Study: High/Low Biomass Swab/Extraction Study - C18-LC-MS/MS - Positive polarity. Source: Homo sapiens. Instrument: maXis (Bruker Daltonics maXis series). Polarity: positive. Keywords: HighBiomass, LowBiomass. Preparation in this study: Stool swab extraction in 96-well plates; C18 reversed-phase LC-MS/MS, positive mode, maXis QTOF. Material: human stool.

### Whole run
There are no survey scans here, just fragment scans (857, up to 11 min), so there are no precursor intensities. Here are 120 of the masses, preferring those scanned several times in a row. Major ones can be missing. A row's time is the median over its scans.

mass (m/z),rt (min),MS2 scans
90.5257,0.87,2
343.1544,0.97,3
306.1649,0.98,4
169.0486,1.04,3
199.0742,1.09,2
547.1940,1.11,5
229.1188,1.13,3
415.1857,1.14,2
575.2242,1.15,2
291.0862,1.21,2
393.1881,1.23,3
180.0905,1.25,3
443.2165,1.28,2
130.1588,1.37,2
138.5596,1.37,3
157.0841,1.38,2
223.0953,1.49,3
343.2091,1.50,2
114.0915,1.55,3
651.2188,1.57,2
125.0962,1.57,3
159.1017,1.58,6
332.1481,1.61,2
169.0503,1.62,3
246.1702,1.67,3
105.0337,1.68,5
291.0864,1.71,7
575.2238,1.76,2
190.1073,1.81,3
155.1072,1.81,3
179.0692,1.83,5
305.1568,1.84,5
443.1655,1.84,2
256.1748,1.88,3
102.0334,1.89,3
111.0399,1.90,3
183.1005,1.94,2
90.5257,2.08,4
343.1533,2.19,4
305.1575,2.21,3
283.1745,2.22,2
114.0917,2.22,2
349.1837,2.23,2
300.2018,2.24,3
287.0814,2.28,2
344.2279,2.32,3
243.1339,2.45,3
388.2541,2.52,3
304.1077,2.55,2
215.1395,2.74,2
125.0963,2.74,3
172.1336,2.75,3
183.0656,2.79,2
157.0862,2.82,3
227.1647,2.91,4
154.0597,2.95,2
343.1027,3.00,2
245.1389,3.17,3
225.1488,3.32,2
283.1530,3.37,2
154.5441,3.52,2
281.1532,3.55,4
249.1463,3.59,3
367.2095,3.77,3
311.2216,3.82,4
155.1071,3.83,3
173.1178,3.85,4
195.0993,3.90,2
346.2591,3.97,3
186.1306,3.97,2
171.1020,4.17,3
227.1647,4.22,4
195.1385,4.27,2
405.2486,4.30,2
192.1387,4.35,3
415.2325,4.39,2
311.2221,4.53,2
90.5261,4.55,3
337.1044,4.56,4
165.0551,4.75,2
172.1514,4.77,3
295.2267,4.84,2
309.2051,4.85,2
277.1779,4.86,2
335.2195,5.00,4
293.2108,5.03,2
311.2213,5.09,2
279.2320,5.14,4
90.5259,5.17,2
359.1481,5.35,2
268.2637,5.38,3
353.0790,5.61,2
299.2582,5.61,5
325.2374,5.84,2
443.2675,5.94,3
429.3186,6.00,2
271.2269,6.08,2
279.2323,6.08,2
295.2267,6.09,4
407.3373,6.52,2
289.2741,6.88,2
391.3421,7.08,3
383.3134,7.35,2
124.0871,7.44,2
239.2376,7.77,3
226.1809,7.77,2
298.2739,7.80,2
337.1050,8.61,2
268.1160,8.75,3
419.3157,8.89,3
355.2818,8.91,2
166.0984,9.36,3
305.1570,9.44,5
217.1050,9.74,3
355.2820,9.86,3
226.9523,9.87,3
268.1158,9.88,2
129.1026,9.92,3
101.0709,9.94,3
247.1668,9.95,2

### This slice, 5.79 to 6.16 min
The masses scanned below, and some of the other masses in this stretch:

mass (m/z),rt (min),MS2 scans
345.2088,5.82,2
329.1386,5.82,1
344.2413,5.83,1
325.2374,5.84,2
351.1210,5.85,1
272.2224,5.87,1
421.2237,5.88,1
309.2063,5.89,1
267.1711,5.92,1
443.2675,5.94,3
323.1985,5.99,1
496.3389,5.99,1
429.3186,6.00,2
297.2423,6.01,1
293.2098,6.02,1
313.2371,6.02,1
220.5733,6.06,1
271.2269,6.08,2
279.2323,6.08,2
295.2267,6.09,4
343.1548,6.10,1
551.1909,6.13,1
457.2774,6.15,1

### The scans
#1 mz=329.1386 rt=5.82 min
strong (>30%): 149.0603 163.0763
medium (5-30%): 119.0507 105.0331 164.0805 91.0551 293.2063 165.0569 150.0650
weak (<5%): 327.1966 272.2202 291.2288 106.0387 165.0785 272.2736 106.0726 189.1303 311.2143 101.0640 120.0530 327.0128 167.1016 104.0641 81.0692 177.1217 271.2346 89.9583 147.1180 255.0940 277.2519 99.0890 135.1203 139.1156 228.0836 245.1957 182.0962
Likely formula C19H20O5 ([M+H]+, ion C19H21O5+). This scan alone may not settle the call.
Peaks: 91.0551: C7H7+ | 105.0331: C7H5O+ | 119.0507: C8H7O+ | 149.0603: C9H9O2+ loss of C10H12O3 | 163.0763: C10H11O2+ loss of C9H10O3

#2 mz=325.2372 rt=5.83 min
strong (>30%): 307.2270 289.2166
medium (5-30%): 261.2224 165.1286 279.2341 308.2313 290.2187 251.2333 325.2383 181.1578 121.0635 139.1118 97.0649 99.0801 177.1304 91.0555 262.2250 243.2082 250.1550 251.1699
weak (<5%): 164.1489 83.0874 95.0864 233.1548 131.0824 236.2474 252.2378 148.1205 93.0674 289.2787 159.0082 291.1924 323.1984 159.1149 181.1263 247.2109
Likely formula C19H32O4 ([M+H]+, ion C19H33O4+).
Peaks: 91.0555: C7H7+ | 97.0649: C6H9O+ | 99.0801: C6H11O+ | 121.0635: C8H9O+ | 139.1118: C9H15O+ loss of C10H18O3 | 165.1286: C11H17O+ loss of C8H16O3 | 181.1578: C12H21O+ loss of C7H12O3 | 261.2224: C18H29O+ loss of CH2O2 + H2O | 279.2341: C18H31O2+ loss of CH2O2 | 289.2166: C19H29O2+ loss of 2 H2O | 307.2270: C19H31O3+ loss of H2O | 325.2383: precursor

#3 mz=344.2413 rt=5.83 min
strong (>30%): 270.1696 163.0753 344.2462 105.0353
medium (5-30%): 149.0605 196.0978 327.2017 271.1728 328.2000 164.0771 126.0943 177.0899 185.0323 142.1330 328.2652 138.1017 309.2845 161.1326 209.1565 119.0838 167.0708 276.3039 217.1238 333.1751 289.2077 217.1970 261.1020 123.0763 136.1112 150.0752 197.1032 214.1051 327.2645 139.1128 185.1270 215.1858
Fragments with one fitting formula: 161.1326 C12H17+, 142.1330 C7H16N3+.

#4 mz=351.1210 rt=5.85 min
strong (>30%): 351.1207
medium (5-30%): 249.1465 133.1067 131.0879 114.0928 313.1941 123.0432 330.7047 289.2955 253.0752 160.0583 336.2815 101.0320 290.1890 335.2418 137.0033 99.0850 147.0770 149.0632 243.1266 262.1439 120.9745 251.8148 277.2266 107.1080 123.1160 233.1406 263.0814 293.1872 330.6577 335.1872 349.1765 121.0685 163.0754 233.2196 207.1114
Elutes with scan 1, and the two masses fit one molecule, C19H20O5, as [M+H]+ there and [M+Na]+ here. The ion is then C19H20NaO5+.

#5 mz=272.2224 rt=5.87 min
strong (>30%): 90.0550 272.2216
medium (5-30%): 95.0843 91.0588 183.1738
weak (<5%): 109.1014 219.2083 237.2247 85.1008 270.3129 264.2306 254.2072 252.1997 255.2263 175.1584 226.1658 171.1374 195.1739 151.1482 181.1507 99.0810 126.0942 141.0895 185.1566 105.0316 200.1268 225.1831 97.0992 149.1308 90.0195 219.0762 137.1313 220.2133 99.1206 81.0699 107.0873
Likely 2-(dodecanoylamino)propanoic acid, CCCCCCCCCCCC(=O)NC(C)C(=O)O or a close isomer (C15H29NO3, [M+H]+). Likely class: Carboxylic acids and derivatives.
Candidates for C15H29NO3 [M+H]+, with the chance of each: 2-(dodecanoylamino)propanoic acid, CCCCCCCCCCCC(=O)NC(C)C(=O)O (0.39) | N-Dodecanoyl-N-methylglycine, CCCCCCCCCCCC(=O)N(C)CC(=O)O (0.17) | none of these (0.44)
Peaks: 90.0550: C3H8NO2+ loss of C12H22O | 95.0843: C7H11+ loss of C8H19NO3 | 109.1014: C8H13+ loss of C7H17NO3 | 183.1738: C12H23O+ loss of C3H7NO2 | 272.2216: precursor

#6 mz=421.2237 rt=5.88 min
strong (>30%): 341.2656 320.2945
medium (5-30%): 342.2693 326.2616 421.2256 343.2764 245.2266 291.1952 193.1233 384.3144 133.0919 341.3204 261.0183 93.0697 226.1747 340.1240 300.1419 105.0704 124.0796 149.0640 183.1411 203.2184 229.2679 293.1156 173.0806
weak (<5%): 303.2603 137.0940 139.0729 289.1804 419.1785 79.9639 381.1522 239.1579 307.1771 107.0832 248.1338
Likely formula C18H38O7S ([M+Na]+, ion C18H38NaO7S+). Likely class: Organic sulfuric acids and derivatives. This scan alone may not settle the call.
Candidates for C18H38O7S [M+Na]+, with the chance of each: 2-[2-(2-dodecoxyethoxy)ethoxy]ethyl hydrogen sulfate, CCCCCCCCCCCCOCCOCCOCCOS(=O)(=O)O (0.41) | none of these (0.59)
Peaks: 93.0697: C7H9+ | 105.0704: C8H9+ | 137.0940: C7H14NaO+ | 139.0729: C6H12NaO2+ | 149.0640: C6H13O2S+ | 173.0806: C8H13O4+ | 193.1233: C12H17O2+ | 307.1771: C14H27O7+ | 341.2656: C18H38NaO4+ loss of SO3 | 421.2256: precursor

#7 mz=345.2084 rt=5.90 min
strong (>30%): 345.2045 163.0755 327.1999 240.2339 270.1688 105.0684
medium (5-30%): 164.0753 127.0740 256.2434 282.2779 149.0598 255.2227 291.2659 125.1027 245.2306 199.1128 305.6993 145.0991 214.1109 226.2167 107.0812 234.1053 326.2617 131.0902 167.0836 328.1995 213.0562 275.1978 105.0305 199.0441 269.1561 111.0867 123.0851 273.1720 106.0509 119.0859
Ion formula probably C21H29O4+. Some main peaks are unassigned, so the spectrum may be mixed.

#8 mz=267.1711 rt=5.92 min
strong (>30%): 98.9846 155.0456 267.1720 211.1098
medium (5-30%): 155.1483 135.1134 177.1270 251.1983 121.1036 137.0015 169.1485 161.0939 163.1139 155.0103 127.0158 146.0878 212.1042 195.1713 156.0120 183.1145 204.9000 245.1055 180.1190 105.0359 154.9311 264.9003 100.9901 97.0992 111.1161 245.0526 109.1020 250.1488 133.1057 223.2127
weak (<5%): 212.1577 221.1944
Likely formula C12H27O4P ([M+H]+, ion C12H28O4P+). Likely class: Organic phosphoric acids and derivatives.
Candidates for C12H27O4P [M+H]+, with the chance of each: Tributyl phosphate, CCCCOP(=O)(OCCCC)OCCCC (0.34) | Triisobutyl phosphate, CC(C)COP(=O)(OCC(C)C)OCC(C)C (0.12) | none of these (0.54)
Peaks: 98.9846: H4O4P+ loss of C12H24 | 109.1020: C8H13+ | 111.1161: C8H15+ | 127.0158: C2H8O4P+ loss of C10H20 | 155.0456: C4H12O4P+ loss of C8H16 | 177.1270: C12H17O+ | 183.1145: C7H20O3P+ loss of C5H8O | 211.1098: C8H20O4P+ loss of C4H8 | 267.1720: precursor

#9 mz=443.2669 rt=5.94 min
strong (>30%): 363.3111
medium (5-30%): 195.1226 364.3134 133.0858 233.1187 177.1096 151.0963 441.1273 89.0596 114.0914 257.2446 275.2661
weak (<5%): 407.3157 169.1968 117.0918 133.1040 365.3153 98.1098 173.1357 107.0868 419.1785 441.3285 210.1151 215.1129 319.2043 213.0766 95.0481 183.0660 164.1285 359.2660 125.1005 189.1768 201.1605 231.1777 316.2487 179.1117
Likely CCCCCCCCCCCCOCCOCCOCCOCCOS(=O)(=O)O or a close isomer (C20H42O8S, [M+H]+). Likely class: Organic sulfuric acids and derivatives.
Peaks: 89.0596: C4H9O2+ | 117.0918: C6H13O2+ | 133.0858: C6H13O3+ | 133.1040: C7H17S+ | 151.0963: C6H15O4+ | 169.1968: C12H25+ | 195.1226: C8H19O5+ | 363.3111: C20H43O5+ loss of SO3

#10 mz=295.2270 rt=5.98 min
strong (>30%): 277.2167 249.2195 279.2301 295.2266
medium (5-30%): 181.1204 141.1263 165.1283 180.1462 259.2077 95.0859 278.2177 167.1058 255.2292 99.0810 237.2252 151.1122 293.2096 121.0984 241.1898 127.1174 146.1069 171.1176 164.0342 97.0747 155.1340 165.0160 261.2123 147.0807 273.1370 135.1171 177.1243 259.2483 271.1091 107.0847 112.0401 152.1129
Ion formula C18H31O3+; adduct and structure open.
Peaks: 95.0859: C7H11+ | 99.0810: C6H11O+ loss of C12H20O2 | 107.0847: C8H11+ loss of C10H20O3 | 135.1171: C10H15+ loss of C8H16O3 | 141.1263: C9H17O+ loss of C9H14O2 | 147.0807: C10H11O+ | 151.1122: C10H15O+ loss of C8H16O2 | 165.1283: C11H17O+ loss of C7H14O2 | 167.1058: C10H15O2+ loss of C8H16O | 249.2195: C17H29O+ loss of CH2O2 | 259.2077: C18H27O+ loss of 2 H2O | 277.2167: C18H29O2+ loss of H2O | 295.2266: precursor

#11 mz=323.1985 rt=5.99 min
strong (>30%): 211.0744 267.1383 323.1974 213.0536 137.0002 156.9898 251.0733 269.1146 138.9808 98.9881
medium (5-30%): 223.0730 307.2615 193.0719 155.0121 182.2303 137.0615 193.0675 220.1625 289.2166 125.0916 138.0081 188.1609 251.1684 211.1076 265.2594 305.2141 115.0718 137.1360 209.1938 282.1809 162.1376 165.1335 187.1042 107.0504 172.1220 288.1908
Ion formula probably C15H32O5P+. This scan alone may not settle the call. Some main peaks are unassigned, so the spectrum may be mixed.

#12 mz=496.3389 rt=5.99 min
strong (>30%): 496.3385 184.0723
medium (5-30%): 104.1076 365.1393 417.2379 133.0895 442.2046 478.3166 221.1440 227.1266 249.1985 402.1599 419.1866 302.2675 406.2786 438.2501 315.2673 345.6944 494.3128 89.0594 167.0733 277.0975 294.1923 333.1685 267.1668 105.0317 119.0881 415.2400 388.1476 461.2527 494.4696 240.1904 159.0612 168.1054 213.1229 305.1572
[M+H]+ of LPC 16:0, C24H50NO7P (rule-based lipid annotation).
Peaks: 104.1076: C5H14NO+ | 184.0723: C5H15NO4P+ | 227.1266: C12H19O4+ | 302.2675: C17H36NO3+ loss of C7H15O4P | 315.2673: C22H35O+ | 496.3385: precursor

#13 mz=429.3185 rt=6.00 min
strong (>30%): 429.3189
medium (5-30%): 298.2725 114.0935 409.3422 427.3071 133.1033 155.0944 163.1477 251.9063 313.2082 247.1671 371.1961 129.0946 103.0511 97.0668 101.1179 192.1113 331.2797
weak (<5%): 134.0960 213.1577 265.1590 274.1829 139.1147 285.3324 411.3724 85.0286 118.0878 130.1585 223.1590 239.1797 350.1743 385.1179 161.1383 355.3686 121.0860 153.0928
Fragments with one fitting formula: 161.1383 C6H17N4O+, 130.1585 C8H20N+, 121.0860 C5H13O3+, 118.0878 C5H12NO2+, 85.0286 C4H5O2+.

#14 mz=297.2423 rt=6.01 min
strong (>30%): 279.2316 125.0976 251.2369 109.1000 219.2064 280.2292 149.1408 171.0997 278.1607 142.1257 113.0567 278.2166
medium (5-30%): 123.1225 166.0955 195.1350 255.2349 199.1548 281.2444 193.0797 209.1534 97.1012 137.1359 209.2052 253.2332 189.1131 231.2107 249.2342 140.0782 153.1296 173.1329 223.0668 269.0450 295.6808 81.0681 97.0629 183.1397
Ion formula C18H33O3+; adduct and structure open. Some main peaks are unassigned, so the spectrum may be mixed.

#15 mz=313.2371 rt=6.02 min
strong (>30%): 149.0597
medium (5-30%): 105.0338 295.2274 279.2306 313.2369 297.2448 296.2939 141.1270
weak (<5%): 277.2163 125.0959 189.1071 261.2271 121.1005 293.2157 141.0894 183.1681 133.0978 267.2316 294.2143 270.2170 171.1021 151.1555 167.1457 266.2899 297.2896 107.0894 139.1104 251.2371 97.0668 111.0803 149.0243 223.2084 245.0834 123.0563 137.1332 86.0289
Ion formula C18H33O4+; adduct and structure open.
Peaks: 105.0338: C7H5O+ | 125.0959: C8H13O+ loss of C10H20O3 | 141.1270: C9H17O+ loss of C9H16O3 | 149.0597: C9H9O2+ | 277.2163: C18H29O2+ loss of 2 H2O | 295.2274: C18H31O3+ loss of H2O | 313.2369: precursor

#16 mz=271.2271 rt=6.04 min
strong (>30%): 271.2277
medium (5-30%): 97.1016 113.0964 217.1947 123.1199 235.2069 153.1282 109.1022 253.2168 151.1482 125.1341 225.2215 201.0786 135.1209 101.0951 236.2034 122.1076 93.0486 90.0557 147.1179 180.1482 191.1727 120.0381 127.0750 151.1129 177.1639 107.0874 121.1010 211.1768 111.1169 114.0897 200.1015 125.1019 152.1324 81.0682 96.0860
Ion formula C16H31O3+; adduct and structure open.
Peaks: 97.1016: C7H13+ loss of C9H18O3 | 101.0951: C6H13O+ loss of C10H18O2 | 109.1022: C8H13+ loss of C8H18O3 | 111.1169: C8H15+ loss of C8H16O3 | 113.0964: C7H13O+ loss of C9H18O2 | 121.1010: C9H13+ | 125.1341: C9H17+ loss of C7H14O3 | 127.0750: C7H11O2+ loss of C9H20O | 147.1179: C11H15+ | 151.1482: C11H19+ loss of C5H12O3 | 153.1282: C10H17O+ loss of C6H14O2 | 177.1639: C13H21+ | 217.1947: C16H25+ loss of 3 H2O | 225.2215: C15H29O+ loss of CH2O2 | 235.2069: C16H27O+ loss of 2 H2O | 253.2168: C16H29O2+ loss of H2O | 271.2277: precursor

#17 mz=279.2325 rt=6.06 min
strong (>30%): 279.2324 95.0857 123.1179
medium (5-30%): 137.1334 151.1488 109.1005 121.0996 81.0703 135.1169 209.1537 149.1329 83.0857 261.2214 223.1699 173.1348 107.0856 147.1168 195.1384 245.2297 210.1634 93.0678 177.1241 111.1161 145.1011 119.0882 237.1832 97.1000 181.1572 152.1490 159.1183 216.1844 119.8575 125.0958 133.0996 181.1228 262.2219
Ion formula C18H31O2+; adduct and structure open.
Peaks: 81.0703: C6H9+ loss of C12H22O2 | 83.0857: C6H11+ loss of C12H20O2 | 95.0857: C7H11+ loss of C11H20O2 | 97.1000: C7H13+ loss of C11H18O2 | 107.0856: C8H11+ loss of C10H20O2 | 109.1005: C8H13+ loss of C10H18O2 | 111.1161: C8H15+ loss of C10H16O2 | 123.1179: C9H15+ loss of C9H16O2 | 125.0958: C8H13O+ loss of C10H18O | 135.1169: C10H15+ loss of C8H16O2 | 137.1334: C10H17+ loss of C8H14O2 | 145.1011: C11H13+ | 147.1168: C11H15+ loss of C7H16O2 | 149.1329: C11H17+ loss of C7H14O2 | 151.1488: C11H19+ loss of C7H12O2 | 181.1228: C11H17O2+ loss of C7H14 | 181.1572: C12H21O+ loss of C6H10O | 195.1384: C12H19O2+ loss of C6H12 | 209.1537: C13H21O2+ loss of C5H10 | 223.1699: C14H23O2+ loss of C4H8 | 237.1832: C15H25O2+ loss of C3H6 | 261.2214: C18H29O+ loss of H2O | 279.2324: precursor

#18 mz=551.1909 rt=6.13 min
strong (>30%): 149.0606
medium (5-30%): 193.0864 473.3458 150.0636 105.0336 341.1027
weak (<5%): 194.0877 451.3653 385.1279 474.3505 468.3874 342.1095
Likely formula C30H30O10 ([M+H]+, ion C30H31O10+). Likely class: Benzene and substituted derivatives.
Candidates for C30H30O10 [M+H]+, with the chance of each: O=C(OCCOCCOC(=O)c1ccccc1C(=O)OCCOCCOC(=O)c1ccccc1)c1ccccc1 (in silico) (0.22) | none of these (0.78)
Peaks: 105.0336: C7H5O+ | 149.0606: C9H9O2+ | 193.0864: C11H13O3+ | 341.1027: C19H17O6+

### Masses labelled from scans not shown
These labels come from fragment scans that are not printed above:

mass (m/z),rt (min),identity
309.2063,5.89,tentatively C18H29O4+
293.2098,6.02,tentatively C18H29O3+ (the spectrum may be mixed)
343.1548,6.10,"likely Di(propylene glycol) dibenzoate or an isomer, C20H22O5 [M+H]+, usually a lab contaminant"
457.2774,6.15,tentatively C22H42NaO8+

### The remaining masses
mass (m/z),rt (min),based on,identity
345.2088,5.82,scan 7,tentatively C21H29O4+ (the spectrum may be mixed)
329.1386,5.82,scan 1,probably C19H20O5 [M+H]+
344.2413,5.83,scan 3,unknown
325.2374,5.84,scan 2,probably C19H32O4 [M+H]+
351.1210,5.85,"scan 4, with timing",probably [M+Na]+ of the molecule that gives 329.1386 (C19H20O5)
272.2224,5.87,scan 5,"likely 2-(dodecanoylamino)propanoic acid or an isomer, C15H29NO3 [M+H]+"
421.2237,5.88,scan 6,probably C18H38O7S [M+Na]+
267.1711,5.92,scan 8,probably C12H27O4P [M+H]+
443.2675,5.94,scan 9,"likely CCCCCCCCCCCCOCCOCCOCCOCCOS(=O)(=O)O or an isomer, C20H42O8S [M+H]+, usually a lab contaminant"
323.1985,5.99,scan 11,tentatively C15H32O5P+ (the spectrum may be mixed)
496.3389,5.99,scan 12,"LPC 16:0, C24H50NO7P [M+H]+"
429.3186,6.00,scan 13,unknown
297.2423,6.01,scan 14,probably C18H33O3+ (the spectrum may be mixed)
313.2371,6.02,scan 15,C18H33O4+
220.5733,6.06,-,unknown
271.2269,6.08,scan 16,C16H31O3+
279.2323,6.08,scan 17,C18H31O2+
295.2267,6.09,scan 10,C18H31O3+
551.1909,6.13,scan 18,probably C30H30O10 [M+H]+

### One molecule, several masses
- At 5.82 min, 2 masses probably come from one molecule, C19H20O5: 329.1386 [M+H]+ and 351.1210 [M+Na]+.